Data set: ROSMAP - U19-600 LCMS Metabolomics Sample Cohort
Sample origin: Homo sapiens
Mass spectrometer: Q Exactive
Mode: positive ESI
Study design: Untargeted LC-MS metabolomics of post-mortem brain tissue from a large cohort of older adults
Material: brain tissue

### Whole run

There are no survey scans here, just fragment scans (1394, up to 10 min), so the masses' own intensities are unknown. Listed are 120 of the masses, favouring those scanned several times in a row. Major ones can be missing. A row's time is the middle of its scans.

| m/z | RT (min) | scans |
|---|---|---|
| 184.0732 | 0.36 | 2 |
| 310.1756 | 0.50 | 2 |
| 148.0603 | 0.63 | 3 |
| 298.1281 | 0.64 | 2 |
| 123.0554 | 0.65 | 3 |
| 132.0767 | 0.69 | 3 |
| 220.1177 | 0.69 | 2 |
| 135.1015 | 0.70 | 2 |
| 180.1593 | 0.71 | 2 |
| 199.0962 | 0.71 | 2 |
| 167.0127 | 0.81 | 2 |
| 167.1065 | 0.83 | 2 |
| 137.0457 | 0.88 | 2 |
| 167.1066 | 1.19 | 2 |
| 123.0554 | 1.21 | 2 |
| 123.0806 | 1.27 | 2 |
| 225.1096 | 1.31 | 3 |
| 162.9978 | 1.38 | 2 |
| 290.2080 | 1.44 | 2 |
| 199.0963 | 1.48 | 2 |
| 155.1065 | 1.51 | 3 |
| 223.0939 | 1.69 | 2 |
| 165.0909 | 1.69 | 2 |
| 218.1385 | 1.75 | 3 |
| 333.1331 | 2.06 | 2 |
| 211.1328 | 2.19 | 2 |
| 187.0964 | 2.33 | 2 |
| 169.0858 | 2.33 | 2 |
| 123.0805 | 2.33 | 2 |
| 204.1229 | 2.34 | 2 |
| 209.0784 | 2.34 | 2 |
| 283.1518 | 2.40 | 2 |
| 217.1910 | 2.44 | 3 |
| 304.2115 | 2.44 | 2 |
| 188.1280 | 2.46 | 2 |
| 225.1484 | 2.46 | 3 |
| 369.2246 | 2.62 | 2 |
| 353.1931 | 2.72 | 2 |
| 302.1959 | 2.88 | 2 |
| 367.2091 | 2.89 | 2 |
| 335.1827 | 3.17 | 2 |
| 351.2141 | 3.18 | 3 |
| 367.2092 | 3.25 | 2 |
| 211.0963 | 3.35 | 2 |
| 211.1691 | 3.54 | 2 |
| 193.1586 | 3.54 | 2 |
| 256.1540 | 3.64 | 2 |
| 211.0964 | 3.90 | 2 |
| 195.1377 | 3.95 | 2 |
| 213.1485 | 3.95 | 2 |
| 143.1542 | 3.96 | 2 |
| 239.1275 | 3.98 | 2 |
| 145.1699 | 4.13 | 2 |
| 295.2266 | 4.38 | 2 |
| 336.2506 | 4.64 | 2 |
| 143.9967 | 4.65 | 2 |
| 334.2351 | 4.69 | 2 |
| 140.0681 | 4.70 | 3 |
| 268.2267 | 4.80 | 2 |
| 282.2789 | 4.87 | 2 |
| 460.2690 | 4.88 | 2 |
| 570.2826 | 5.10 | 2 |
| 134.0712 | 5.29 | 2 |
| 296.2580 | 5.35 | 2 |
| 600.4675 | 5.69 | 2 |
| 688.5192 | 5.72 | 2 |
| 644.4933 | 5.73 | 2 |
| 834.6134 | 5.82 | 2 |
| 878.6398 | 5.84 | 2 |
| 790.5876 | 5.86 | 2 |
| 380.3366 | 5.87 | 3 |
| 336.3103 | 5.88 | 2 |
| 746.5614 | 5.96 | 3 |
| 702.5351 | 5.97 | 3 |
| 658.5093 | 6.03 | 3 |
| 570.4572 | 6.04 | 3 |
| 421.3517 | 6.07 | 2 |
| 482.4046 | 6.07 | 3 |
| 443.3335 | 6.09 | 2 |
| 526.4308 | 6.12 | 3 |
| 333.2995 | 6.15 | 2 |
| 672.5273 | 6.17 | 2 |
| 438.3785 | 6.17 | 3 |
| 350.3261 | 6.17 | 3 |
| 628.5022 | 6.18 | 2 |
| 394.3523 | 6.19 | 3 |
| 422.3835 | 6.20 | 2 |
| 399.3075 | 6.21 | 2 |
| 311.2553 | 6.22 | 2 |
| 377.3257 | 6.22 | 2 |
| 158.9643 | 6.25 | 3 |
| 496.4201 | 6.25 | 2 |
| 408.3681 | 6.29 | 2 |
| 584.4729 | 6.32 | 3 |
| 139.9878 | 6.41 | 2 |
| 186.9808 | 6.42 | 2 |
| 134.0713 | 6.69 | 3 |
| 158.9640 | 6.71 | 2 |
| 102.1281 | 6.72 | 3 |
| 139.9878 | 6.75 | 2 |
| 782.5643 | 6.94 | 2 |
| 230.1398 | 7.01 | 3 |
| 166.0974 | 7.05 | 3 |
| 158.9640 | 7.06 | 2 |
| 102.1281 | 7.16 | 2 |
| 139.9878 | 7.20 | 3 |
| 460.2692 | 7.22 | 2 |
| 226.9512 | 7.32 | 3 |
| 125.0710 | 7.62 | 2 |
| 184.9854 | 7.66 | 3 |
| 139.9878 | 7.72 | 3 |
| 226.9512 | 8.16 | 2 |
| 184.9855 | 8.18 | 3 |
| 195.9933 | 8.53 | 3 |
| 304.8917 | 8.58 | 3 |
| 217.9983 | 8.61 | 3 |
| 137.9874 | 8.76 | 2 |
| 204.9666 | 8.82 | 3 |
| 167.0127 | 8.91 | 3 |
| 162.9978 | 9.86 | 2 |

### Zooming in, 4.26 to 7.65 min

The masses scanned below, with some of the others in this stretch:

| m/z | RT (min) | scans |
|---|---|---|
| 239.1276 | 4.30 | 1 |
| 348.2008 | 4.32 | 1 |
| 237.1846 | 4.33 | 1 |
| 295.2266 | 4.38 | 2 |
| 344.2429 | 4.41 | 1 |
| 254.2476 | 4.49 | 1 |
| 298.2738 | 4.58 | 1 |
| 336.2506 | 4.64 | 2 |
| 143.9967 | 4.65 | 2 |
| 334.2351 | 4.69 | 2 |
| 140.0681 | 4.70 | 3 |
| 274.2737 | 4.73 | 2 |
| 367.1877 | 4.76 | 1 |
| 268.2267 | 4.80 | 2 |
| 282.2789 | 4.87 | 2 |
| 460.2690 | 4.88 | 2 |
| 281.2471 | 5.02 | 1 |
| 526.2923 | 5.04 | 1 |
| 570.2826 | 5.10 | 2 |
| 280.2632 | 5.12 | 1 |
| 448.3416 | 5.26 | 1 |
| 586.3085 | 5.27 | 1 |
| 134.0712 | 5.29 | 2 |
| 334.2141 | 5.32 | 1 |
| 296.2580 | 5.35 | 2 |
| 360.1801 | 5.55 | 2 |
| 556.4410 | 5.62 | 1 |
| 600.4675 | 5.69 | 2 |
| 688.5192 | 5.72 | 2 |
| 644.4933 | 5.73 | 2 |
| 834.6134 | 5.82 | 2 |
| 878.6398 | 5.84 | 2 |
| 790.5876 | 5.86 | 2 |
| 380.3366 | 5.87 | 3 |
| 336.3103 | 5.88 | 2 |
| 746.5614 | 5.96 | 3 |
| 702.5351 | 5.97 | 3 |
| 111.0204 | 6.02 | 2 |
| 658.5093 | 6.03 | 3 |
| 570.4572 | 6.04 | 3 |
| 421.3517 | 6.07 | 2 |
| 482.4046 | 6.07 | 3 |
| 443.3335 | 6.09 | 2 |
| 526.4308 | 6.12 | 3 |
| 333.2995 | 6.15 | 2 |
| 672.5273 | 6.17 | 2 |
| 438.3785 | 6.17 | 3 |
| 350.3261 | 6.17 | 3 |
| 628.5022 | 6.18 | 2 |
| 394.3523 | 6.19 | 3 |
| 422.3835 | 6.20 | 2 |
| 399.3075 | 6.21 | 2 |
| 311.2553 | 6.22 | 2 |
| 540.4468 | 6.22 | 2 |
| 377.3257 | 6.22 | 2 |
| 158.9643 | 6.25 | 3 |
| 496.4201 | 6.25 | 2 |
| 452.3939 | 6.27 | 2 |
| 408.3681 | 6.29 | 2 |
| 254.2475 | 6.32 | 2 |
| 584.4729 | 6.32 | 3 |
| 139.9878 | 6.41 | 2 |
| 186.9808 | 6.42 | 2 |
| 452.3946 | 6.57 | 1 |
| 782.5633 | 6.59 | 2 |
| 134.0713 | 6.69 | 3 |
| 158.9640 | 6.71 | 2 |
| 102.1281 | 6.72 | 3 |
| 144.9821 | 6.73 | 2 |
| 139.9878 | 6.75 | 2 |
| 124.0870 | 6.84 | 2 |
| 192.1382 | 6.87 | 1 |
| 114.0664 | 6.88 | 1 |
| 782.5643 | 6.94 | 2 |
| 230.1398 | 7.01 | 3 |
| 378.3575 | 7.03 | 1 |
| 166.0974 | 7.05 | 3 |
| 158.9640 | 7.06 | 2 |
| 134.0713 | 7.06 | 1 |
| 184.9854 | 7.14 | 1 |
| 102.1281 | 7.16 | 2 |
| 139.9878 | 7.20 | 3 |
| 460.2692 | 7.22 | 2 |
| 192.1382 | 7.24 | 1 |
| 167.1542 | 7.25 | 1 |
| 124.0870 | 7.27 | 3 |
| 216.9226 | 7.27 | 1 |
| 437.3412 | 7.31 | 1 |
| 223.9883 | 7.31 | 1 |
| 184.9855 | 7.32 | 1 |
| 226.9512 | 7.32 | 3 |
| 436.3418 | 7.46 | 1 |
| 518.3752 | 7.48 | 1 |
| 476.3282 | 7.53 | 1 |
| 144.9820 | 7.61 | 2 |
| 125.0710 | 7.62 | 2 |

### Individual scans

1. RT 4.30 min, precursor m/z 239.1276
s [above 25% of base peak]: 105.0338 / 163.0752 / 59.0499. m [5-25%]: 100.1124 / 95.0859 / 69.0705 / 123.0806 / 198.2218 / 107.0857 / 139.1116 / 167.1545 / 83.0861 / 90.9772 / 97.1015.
Ion C13H19O4+, likely [M+H]+ of C13H18O4; structure open.
Assigned peaks: 163.0752 C10H11O2+ (C3H8O2 lost); 139.1116 C9H15O+; 123.0806 C8H11O+; 107.0857 C8H11+; 105.0338 C7H5O+; 97.1015 C7H13+; 95.0859 C7H11+; 83.0861 C6H11+; 69.0705 C5H9+; 59.0499 C3H7O+
Structure candidates for C13H18O4 [M+H]+, most likely first: 2-[2-(2-methoxyethoxy)ethoxy]-1-phenylethanone, COCCOCCOCC(=O)c1ccccc1 14%; 1-(2-hydroxypropoxy)propan-2-yl benzoate, CC(O)COCC(C)OC(=O)c1ccccc1 9%; other 77%

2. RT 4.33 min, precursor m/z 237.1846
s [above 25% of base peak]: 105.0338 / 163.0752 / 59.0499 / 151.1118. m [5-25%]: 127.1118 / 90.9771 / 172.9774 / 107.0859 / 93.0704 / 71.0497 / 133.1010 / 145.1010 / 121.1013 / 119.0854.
Ion C15H25O2+, likely [M+H]+ of C15H24O2; structure open.
Assigned peaks: 151.1118 C10H15O+ (C5H10O lost); 133.1010 C10H13+; 127.1118 C8H15O+; 121.1013 C9H13+; 119.0854 C9H11+; 107.0859 C8H11+; 105.0338 C7H5O+; 93.0704 C7H9+; 71.0497 C4H7O+; 59.0499 C3H7O+

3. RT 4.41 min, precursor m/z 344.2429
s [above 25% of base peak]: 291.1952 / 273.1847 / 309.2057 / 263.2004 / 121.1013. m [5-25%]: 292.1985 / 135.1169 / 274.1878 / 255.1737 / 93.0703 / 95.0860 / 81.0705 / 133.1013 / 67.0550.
Ion C18H34NO5+, likely [M+NH4]+ of C18H30O5; structure open.
Assigned peaks: 309.2057 C18H29O4+ (H2O + NH3 lost); 291.1952 C18H27O3+ (2 H2O + NH3 lost); 273.1847 C18H25O2+; 263.2004 C17H27O2+; 135.1169 C10H15+; 133.1013 C10H13+; 121.1013 C9H13+; 95.0860 C7H11+; 93.0703 C7H9+; 81.0705 C6H9+; 67.0550 C5H7+

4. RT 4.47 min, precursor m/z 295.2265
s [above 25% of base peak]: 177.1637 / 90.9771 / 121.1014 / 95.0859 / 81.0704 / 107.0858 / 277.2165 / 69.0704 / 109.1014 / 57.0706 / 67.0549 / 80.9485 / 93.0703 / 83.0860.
Composition C18H31O3+; not identified further.
Assigned peaks: 277.2165 C18H29O2+ (H2O lost); 177.1637 C13H21+; 121.1014 C9H13+; 109.1014 C8H13+; 107.0858 C8H11+; 95.0859 C7H11+; 93.0703 C7H9+; 83.0860 C6H11+; 81.0704 C6H9+; 69.0704 C5H9+; 67.0549 C5H7+; 57.0706 C4H9+

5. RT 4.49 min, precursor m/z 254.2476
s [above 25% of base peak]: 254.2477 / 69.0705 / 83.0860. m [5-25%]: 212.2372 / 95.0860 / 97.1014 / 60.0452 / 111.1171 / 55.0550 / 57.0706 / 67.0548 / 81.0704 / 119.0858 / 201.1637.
Composition C16H32NO+; not identified further.
Assigned peaks: 254.2477 C16H32NO+ (precursor); 212.2372 C14H30N+ (C2H2O lost); 119.0858 C9H11+; 111.1171 C8H15+; 97.1014 C7H13+; 95.0860 C7H11+; 83.0860 C6H11+; 81.0704 C6H9+; 69.0705 C5H9+; 67.0548 C5H7+; 60.0452 C2H6NO+; 57.0706 C4H9+; 55.0550 C4H7+
Structure candidates, most likely first: N-[(Z)-tetradec-9-enyl]acetamide, CCCCC=CCCCCCCCCNC(C)=O as [M+H]+ 12%; N-(3-hydroxytetradecan-2-yl)acetamide, CCCCCCCCCCCC(O)C(C)NC(C)=O as [M+H-H2O]+ 7%; other 81%

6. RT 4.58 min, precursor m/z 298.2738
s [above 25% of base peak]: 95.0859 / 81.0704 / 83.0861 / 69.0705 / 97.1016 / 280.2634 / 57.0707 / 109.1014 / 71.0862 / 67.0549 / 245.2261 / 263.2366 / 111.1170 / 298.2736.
Composition C18H36NO2+; not identified further.
Assigned peaks: 298.2736 C18H36NO2+ (precursor); 280.2634 C18H34NO+ (H2O lost); 263.2366 C18H31O+ (H2O + NH3 lost); 245.2261 C18H29+ (2 H2O + NH3 lost); 111.1170 C8H15+; 109.1014 C8H13+; 97.1016 C7H13+; 95.0859 C7H11+; 83.0861 C6H11+; 81.0704 C6H9+; 71.0862 C5H11+; 69.0705 C5H9+; 67.0549 C5H7+; 57.0707 C4H9+

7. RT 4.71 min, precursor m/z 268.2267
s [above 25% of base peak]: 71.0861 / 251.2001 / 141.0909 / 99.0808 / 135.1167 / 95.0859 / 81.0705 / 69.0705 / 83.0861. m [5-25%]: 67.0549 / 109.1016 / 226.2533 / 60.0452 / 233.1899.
Composition C16H30NO2+; not identified further.
Assigned peaks: 251.2001 C16H27O2+ (NH3 lost); 233.1899 C16H25O+ (H2O + NH3 lost); 141.0909 C8H13O2+; 135.1167 C10H15+; 109.1016 C8H13+; 99.0808 C6H11O+; 95.0859 C7H11+; 83.0861 C6H11+; 81.0705 C6H9+; 71.0861 C5H11+; 69.0705 C5H9+; 67.0549 C5H7+; 60.0452 C2H6NO+

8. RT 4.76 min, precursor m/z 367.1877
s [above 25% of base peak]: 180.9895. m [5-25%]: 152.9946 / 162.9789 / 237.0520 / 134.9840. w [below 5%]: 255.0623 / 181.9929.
Ion C16H32O7P+, likely [M+H]+ of C16H31O7P; structure open. Class: Organic phosphonic acids and derivatives.
Assigned peaks: 255.0623 C8H16O7P+; 237.0520 C8H14O6P+; 180.9895 C4H6O6P+; 162.9789 C4H4O5P+; 152.9946 C3H6O5P+; 134.9840 C3H4O4P+
Structure candidates for C16H31O7P [M+H]+, most likely first: CCCCOC(=O)CC(C(=O)O)P(=O)(OCCCC)OCCCC (in silico) 7%; CCCCOC(=O)CC(C(=O)OCCCC)P(=O)(OCC)OCC (in silico) 5%; other 88%

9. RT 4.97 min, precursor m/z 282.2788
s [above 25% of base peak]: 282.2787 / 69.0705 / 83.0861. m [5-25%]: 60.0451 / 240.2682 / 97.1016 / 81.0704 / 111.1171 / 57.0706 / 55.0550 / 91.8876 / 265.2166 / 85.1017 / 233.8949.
Composition C18H36NO+; not identified further.
Assigned peaks: 282.2787 C18H36NO+ (precursor); 240.2682 C16H34N+ (C2H2O lost); 111.1171 C8H15+; 97.1016 C7H13+; 85.1017 C6H13+; 83.0861 C6H11+; 81.0704 C6H9+; 69.0705 C5H9+; 60.0451 C2H6NO+; 57.0706 C4H9+; 55.0550 C4H7+
Structure candidates, most likely first: N-[(E)-hexadec-2-enyl]acetamide, CCCCCCCCCCCCCC=CCNC(C)=O as [M+H]+ 25%; N-[(2S,3R)-3-hydroxyhexadecan-2-yl]acetamide, CCCCCCCCCCCCCC(O)C(C)NC(C)=O as [M+H-H2O]+ 8%; other 67%

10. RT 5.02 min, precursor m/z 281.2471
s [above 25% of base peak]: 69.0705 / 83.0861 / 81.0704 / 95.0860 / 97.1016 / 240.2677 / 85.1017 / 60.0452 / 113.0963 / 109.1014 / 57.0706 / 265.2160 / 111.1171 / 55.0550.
Composition C18H33O2+; not identified further.
Assigned peaks: 265.2160 C17H29O2+ (CH4 lost); 113.0963 C7H13O+; 111.1171 C8H15+; 109.1014 C8H13+; 97.1016 C7H13+; 95.0860 C7H11+; 85.1017 C6H13+; 83.0861 C6H11+; 81.0704 C6H9+; 69.0705 C5H9+; 57.0706 C4H9+; 55.0550 C4H7+

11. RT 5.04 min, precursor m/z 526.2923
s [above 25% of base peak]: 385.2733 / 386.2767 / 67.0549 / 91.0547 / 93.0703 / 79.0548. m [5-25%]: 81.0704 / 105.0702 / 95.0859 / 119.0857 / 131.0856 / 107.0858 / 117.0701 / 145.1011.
lysophosphatidylethanolamine; LPE 22:6; C27H44NO7P; [M+H]+.
Assigned peaks: 385.2733 C25H37O3+; 145.1011 C11H13+; 131.0856 C10H11+; 119.0857 C9H11+; 117.0701 C9H9+; 107.0858 C8H11+; 105.0702 C8H9+; 95.0859 C7H11+; 93.0703 C7H9+; 91.0547 C7H7+; 81.0704 C6H9+; 79.0548 C6H7+; 67.0549 C5H7+

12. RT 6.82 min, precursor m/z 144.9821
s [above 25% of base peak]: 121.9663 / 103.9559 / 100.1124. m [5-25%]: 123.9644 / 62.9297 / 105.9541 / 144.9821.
Reads as inorganic or metal-containing ion.

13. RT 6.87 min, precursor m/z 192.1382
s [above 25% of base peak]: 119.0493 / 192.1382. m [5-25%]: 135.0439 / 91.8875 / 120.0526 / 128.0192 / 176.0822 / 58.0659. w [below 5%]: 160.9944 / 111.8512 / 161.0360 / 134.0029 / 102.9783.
Composition C12H18NO+; not identified further. Class: Benzene and substituted derivatives. This scan alone may not settle the call.
Assigned peaks: 192.1382 C12H18NO+ (precursor); 119.0493 C8H7O+ (C4H11N lost); 58.0659 C3H8N+

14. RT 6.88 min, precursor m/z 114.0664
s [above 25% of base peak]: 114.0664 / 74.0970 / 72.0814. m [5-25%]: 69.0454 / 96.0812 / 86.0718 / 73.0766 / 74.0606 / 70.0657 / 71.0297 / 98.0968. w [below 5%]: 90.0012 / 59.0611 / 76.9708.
Ion formula probably C4H8N3O+. This spectrum alone may not be enough to confirm it.

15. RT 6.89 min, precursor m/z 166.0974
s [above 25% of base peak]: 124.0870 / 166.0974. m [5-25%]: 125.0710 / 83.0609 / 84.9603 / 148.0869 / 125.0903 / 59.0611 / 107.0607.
Ion C8H12N3O+, likely [M+H]+ of C8H11N3O; structure open.
Assigned peaks: 166.0974 C8H12N3O+ (precursor); 148.0869 C8H10N3+ (H2O lost); 125.0710 C6H9N2O+ (C2H3N lost); 124.0870 C6H10N3+ (C2H2O lost); 107.0607 C6H7N2+ (C2H5NO lost); 83.0609 C4H7N2+ (C4H5NO lost); 59.0611 C2H7N2+
Structure candidates for C8H11N3O [M+H]+, most likely first: N-(2,5-dimethylpyrimidin-4-yl)acetamide, CC(=O)Nc1nc(C)ncc1C (in silico) 9%; CC(=O)Nc1cnc(C)nc1C (in silico) 4%; CC(=O)Nc1nc(C)cnc1C (in silico) 4%; other 83%

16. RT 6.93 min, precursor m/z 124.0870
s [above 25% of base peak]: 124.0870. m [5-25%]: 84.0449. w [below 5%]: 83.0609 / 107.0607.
Composition C6H10N3+; not identified further.

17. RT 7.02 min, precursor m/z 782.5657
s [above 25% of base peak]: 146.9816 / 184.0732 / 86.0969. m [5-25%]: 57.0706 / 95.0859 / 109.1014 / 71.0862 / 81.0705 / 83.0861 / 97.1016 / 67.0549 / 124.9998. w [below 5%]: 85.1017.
Ion C42H82NNaO8P+, likely [M+Na]+ of C42H82NO8P; structure open.
Assigned peaks: 146.9816 C2H5NaO4P+; 109.1014 C8H13+; 97.1016 C7H13+; 95.0859 C7H11+; 86.0969 C5H12N+; 85.1017 C6H13+; 83.0861 C6H11+; 81.0705 C6H9+; 71.0862 C5H11+; 67.0549 C5H7+; 57.0706 C4H9+

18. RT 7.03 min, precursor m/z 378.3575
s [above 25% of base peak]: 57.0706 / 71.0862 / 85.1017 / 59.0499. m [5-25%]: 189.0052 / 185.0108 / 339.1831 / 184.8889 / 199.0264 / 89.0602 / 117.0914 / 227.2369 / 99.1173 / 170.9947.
[M+NH4]+ of C21H44O4; a weak lead is 1-[1-(1-dodecoxypropan-2-yloxy)propan-2-yloxy]propan-2-ol, CCCCCCCCCCCCOCC(C)OCC(C)OCC(C)O or something close to it.
Assigned peaks: 117.0914 C6H13O2+; 99.1173 C7H15+; 85.1017 C6H13+; 71.0862 C5H11+; 59.0499 C3H7O+; 57.0706 C4H9+

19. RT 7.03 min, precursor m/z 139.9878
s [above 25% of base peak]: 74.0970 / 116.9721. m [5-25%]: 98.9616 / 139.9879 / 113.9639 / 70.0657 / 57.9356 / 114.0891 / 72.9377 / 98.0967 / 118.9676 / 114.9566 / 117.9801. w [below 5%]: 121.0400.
Reads as inorganic or metal-containing ion. This scan alone may not settle the call.

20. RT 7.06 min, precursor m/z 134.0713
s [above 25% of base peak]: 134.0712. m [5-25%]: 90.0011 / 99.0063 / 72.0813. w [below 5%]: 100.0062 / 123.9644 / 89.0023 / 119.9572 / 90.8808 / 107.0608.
Ion formula probably C7H8N3+. This scan alone may not settle the call.

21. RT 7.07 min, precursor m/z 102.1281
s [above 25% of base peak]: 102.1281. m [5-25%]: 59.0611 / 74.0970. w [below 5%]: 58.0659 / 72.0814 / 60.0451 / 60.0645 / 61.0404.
Composition C6H16N+; not identified further. Class: Organonitrogen compounds.
Assigned peaks: 102.1281 C6H16N+ (precursor); 74.0970 C4H12N+ (C2H4 lost); 72.0814 C4H10N+ (C2H6 lost); 58.0659 C3H8N+ (C3H8 lost)

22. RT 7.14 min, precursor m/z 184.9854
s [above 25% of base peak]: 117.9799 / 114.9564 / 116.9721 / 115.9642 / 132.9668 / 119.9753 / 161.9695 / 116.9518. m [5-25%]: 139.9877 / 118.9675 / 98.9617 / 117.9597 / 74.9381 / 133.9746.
Reads as inorganic or metal-containing ion. This scan alone may not settle the call.

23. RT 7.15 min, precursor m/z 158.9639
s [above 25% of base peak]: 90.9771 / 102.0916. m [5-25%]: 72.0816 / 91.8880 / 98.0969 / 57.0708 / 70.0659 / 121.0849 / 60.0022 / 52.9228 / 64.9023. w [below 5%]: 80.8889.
Reads as salt cluster ion. This scan alone may not settle the call.

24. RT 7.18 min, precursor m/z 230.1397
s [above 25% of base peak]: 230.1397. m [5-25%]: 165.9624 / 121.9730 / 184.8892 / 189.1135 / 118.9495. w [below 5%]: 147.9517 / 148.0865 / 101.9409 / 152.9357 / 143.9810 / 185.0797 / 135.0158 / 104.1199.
Composition C12H16N5+; not identified further. This scan alone may not settle the call.

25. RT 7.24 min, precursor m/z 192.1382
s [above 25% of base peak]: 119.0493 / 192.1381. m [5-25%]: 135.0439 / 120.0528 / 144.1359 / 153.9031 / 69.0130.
Composition C12H18NO+; not identified further. This scan alone may not settle the call.
Assigned peaks: 192.1381 C12H18NO+ (precursor); 119.0493 C8H7O+ (C4H11N lost)

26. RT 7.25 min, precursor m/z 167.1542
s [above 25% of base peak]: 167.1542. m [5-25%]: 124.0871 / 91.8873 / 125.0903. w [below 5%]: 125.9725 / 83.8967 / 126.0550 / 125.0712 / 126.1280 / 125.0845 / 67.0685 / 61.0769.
Ion formula probably C10H19N2+. This scan alone may not settle the call.

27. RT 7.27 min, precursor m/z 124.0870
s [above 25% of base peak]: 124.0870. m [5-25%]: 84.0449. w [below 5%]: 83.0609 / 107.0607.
Composition C6H10N3+; not identified further.

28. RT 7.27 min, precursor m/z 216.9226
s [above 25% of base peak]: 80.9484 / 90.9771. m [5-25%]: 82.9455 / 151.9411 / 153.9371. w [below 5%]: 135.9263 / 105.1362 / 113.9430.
Likely salt cluster ion: C2O2ClF3Na3+.

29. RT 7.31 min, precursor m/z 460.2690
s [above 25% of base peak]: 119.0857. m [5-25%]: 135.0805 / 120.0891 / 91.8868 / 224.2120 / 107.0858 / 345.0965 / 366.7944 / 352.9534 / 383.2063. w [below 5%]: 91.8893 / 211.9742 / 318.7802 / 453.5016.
Ion formula probably C26H38NO6+. This scan alone may not settle the call.
Assigned peaks: 135.0805 C9H11O+; 119.0857 C9H11+; 107.0858 C8H11+

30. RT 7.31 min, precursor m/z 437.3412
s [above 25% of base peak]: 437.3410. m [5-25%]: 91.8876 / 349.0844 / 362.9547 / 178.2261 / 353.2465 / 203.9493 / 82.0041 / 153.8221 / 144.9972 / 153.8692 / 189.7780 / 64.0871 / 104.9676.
Ion formula probably C30H45O2+. This scan alone may not settle the call.

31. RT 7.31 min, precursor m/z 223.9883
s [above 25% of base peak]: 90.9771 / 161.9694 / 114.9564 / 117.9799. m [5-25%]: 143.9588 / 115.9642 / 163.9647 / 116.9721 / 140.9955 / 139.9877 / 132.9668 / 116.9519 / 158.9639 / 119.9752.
Reads as inorganic or metal-containing ion.

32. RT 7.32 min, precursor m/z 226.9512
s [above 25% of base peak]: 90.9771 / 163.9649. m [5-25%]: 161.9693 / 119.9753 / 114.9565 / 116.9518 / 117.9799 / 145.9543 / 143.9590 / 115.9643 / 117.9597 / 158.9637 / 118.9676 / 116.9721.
Reads as salt cluster ion.

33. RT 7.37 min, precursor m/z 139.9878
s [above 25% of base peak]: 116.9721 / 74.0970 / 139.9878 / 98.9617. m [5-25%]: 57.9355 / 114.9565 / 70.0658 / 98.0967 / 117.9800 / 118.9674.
Reads as inorganic or metal-containing ion.

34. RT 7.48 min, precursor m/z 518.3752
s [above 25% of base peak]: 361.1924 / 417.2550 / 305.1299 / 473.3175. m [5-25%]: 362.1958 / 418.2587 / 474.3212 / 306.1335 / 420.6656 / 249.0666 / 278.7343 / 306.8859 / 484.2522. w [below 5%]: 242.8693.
Losses from the precursor: C2H7N to 473.3175. Formula candidates: C31H53NO3P+ 0.21. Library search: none.

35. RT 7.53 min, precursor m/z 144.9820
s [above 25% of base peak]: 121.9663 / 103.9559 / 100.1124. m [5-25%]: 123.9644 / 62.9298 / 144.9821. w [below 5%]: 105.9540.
Reads as inorganic or metal-containing ion.

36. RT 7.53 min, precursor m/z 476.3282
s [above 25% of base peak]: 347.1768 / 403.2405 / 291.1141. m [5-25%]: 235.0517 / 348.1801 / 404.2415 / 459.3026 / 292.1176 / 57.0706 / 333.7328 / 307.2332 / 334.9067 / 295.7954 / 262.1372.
Tentatively bis(2,4-ditert-butylphenyl) hydrogen phosphite, CC(C)(C)c1ccc(OP(O)Oc2ccc(C(C)(C)C)cc2C(C)(C)C)c(C(C)(C)C)c1 (C28H43O3P, [M+NH4]+). Class: Benzene and substituted derivatives.
Assigned peaks: 459.3026 C28H44O3P+ (NH3 lost); 403.2405 C24H36O3P+ (C4H11N lost); 347.1768 C20H28O3P+; 291.1141 C16H20O3P+; 235.0517 C12H12O3P+; 57.0706 C4H9+
Structure candidates for C28H43O3P [M+NH4]+, most likely first: bis(2,4-ditert-butylphenyl) hydrogen phosphite, CC(C)(C)c1ccc(OP(O)Oc2ccc(C(C)(C)C)cc2C(C)(C)C)c(C(C)(C)C)c1 57%; other 43%

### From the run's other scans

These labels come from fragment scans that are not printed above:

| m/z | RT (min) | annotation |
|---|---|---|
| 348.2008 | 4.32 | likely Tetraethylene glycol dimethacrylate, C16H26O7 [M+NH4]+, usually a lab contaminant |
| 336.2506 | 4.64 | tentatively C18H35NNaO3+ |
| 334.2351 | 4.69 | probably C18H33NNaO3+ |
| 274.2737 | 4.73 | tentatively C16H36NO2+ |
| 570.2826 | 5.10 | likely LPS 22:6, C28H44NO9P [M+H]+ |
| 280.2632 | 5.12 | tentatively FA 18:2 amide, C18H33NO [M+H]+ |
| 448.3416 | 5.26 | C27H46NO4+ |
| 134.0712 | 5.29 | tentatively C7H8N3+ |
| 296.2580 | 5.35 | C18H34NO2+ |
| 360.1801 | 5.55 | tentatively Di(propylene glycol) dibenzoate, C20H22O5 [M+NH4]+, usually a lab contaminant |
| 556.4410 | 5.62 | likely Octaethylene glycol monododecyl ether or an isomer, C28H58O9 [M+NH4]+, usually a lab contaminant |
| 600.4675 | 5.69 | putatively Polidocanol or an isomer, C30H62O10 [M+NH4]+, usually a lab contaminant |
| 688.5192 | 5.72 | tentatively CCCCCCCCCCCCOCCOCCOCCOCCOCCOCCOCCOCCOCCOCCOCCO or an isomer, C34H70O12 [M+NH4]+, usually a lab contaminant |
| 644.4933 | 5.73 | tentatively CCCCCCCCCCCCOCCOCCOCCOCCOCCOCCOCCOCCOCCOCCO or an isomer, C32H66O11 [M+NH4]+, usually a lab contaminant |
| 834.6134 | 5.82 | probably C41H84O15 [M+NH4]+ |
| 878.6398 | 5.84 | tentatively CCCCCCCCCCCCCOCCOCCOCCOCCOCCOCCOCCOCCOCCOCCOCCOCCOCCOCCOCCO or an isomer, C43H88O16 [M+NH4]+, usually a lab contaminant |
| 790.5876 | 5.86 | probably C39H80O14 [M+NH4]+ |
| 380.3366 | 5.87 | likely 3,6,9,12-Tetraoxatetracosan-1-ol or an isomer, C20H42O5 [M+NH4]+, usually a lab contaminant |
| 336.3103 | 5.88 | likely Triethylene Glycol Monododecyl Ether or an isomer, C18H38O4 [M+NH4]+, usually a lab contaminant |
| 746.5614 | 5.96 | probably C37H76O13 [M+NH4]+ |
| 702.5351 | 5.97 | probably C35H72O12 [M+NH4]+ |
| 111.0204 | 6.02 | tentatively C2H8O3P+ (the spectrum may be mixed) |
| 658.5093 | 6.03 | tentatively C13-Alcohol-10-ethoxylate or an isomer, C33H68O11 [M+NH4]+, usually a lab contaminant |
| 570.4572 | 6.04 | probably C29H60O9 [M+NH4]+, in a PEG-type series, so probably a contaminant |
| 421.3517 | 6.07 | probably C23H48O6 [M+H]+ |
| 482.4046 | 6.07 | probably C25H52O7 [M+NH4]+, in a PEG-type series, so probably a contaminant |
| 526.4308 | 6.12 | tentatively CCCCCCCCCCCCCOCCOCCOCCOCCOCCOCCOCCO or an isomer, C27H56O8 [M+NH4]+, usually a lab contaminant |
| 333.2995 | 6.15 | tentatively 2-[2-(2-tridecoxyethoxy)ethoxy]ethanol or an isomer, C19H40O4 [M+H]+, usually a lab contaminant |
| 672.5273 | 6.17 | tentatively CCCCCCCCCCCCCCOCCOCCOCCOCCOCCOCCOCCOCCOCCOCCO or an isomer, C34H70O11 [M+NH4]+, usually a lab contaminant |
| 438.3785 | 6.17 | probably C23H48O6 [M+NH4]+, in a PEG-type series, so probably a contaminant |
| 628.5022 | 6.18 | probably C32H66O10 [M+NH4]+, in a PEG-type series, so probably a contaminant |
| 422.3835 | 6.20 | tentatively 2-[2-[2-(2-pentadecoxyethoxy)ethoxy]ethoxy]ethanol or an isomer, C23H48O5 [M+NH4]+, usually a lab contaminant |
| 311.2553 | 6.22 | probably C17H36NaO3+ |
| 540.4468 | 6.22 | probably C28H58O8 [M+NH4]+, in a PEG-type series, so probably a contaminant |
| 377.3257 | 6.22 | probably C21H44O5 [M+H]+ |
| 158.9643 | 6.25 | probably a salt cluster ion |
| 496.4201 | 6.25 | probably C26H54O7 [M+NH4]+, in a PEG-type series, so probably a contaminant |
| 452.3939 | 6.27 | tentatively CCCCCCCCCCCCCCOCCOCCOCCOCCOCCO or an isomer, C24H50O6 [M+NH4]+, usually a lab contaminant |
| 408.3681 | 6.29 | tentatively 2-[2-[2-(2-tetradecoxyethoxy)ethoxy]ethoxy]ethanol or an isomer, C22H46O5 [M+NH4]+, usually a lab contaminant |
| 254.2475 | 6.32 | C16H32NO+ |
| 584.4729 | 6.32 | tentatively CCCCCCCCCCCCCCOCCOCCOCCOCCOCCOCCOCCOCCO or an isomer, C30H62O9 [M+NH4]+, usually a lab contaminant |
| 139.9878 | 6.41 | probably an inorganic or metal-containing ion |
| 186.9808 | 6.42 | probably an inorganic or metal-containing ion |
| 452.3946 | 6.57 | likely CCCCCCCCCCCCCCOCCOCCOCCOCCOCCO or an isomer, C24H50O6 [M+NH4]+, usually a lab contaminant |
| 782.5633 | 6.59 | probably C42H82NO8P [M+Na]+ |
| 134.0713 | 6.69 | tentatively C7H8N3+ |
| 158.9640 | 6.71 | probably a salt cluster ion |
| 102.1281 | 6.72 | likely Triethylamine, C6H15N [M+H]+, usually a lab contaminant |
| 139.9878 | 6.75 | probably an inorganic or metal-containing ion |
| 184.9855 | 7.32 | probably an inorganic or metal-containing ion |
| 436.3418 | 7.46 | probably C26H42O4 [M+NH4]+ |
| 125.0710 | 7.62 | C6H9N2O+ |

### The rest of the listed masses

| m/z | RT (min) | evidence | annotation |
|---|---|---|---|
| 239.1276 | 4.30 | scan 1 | probably C13H18O4 [M+H]+ |
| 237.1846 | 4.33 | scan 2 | probably C15H24O2 [M+H]+ |
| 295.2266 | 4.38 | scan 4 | C18H31O3+ |
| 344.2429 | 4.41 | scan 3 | probably C18H30O5 [M+NH4]+ |
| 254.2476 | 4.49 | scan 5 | C16H32NO+ |
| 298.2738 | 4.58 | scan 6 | C18H36NO2+ |
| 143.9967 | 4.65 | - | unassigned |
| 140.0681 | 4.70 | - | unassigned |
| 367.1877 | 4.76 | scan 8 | probably C16H31O7P [M+H]+ |
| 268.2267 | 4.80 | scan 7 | C16H30NO2+ |
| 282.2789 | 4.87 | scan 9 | C18H36NO+ |
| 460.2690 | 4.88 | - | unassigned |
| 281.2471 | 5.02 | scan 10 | C18H33O2+ |
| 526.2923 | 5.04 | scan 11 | LPE 22:6, C27H44NO7P [M+H]+ |
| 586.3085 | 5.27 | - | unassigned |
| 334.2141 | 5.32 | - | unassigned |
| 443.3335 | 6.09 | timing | probably [M+Na]+ of the molecule that gives 421.3517 (C23H48O6) |
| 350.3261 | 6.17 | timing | probably [M+NH4]+ of the molecule that gives 333.2995 (tentatively 2-[2-(2-tridecoxyethoxy)ethoxy]ethanol or an isomer), usually a lab contaminant |
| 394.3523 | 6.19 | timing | probably [M+NH4]+ of the molecule that gives 377.3257 (C21H44O5) |
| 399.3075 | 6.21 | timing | probably [M+Na]+ of the molecule that gives 377.3257 (C21H44O5) |
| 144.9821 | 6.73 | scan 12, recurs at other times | probably an inorganic or metal-containing ion (perhaps background, or a peak's tail) |
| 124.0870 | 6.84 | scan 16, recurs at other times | probably C6H10N3+ (perhaps background, or a peak's tail) |
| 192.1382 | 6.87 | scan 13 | probably C12H18NO+ |
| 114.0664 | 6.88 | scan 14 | tentatively C4H8N3O+ |
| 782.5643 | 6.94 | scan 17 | probably C42H82NO8P [M+Na]+ |
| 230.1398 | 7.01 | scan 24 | probably C12H16N5+ |
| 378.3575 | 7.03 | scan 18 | tentatively 1-[1-(1-dodecoxypropan-2-yloxy)propan-2-yloxy]propan-2-ol or an isomer, C21H44O4 [M+NH4]+, usually a lab contaminant |
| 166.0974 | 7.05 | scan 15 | probably C8H11N3O [M+H]+ |
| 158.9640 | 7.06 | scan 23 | probably a salt cluster ion |
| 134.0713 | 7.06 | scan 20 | tentatively C7H8N3+ |
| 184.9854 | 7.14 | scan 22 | probably an inorganic or metal-containing ion |
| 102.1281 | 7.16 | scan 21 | C6H16N+ |
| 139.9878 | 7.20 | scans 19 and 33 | probably an inorganic or metal-containing ion |
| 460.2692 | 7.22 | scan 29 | tentatively C26H38NO6+ |
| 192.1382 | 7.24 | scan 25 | probably C12H18NO+ |
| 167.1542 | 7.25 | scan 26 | tentatively C10H19N2+ |
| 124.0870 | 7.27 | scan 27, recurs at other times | probably C6H10N3+ (perhaps background, or a peak's tail) |
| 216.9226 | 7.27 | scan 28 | probably a salt cluster ion |
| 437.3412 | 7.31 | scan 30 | tentatively C30H45O2+ |
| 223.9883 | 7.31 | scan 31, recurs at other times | probably an inorganic or metal-containing ion (perhaps background, or a peak's tail) |
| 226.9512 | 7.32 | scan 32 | probably a salt cluster ion |
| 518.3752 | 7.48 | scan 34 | unassigned |
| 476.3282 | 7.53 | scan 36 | tentatively bis(2,4-ditert-butylphenyl) hydrogen phosphite, C28H43O3P [M+NH4]+, usually a lab contaminant |
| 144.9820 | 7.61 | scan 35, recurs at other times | probably an inorganic or metal-containing ion (perhaps background, or a peak's tail) |

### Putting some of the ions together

- At 6.07 min, 2 masses probably come from one molecule, C23H48O6: 421.3517 [M+H]+ and 443.3335 [M+Na]+.
- At 6.15 min, 2 masses probably come from one molecule, tentatively 2-[2-(2-tridecoxyethoxy)ethoxy]ethanol or an isomer (C19H40O4), usually a lab contaminant: 333.2995 [M+H]+ and 350.3261 [M+NH4]+.
- At 6.22 min, 3 masses probably come from one molecule, C21H44O5: 377.3257 [M+H]+, 399.3075 [M+Na]+ and 394.3523 [M+NH4]+.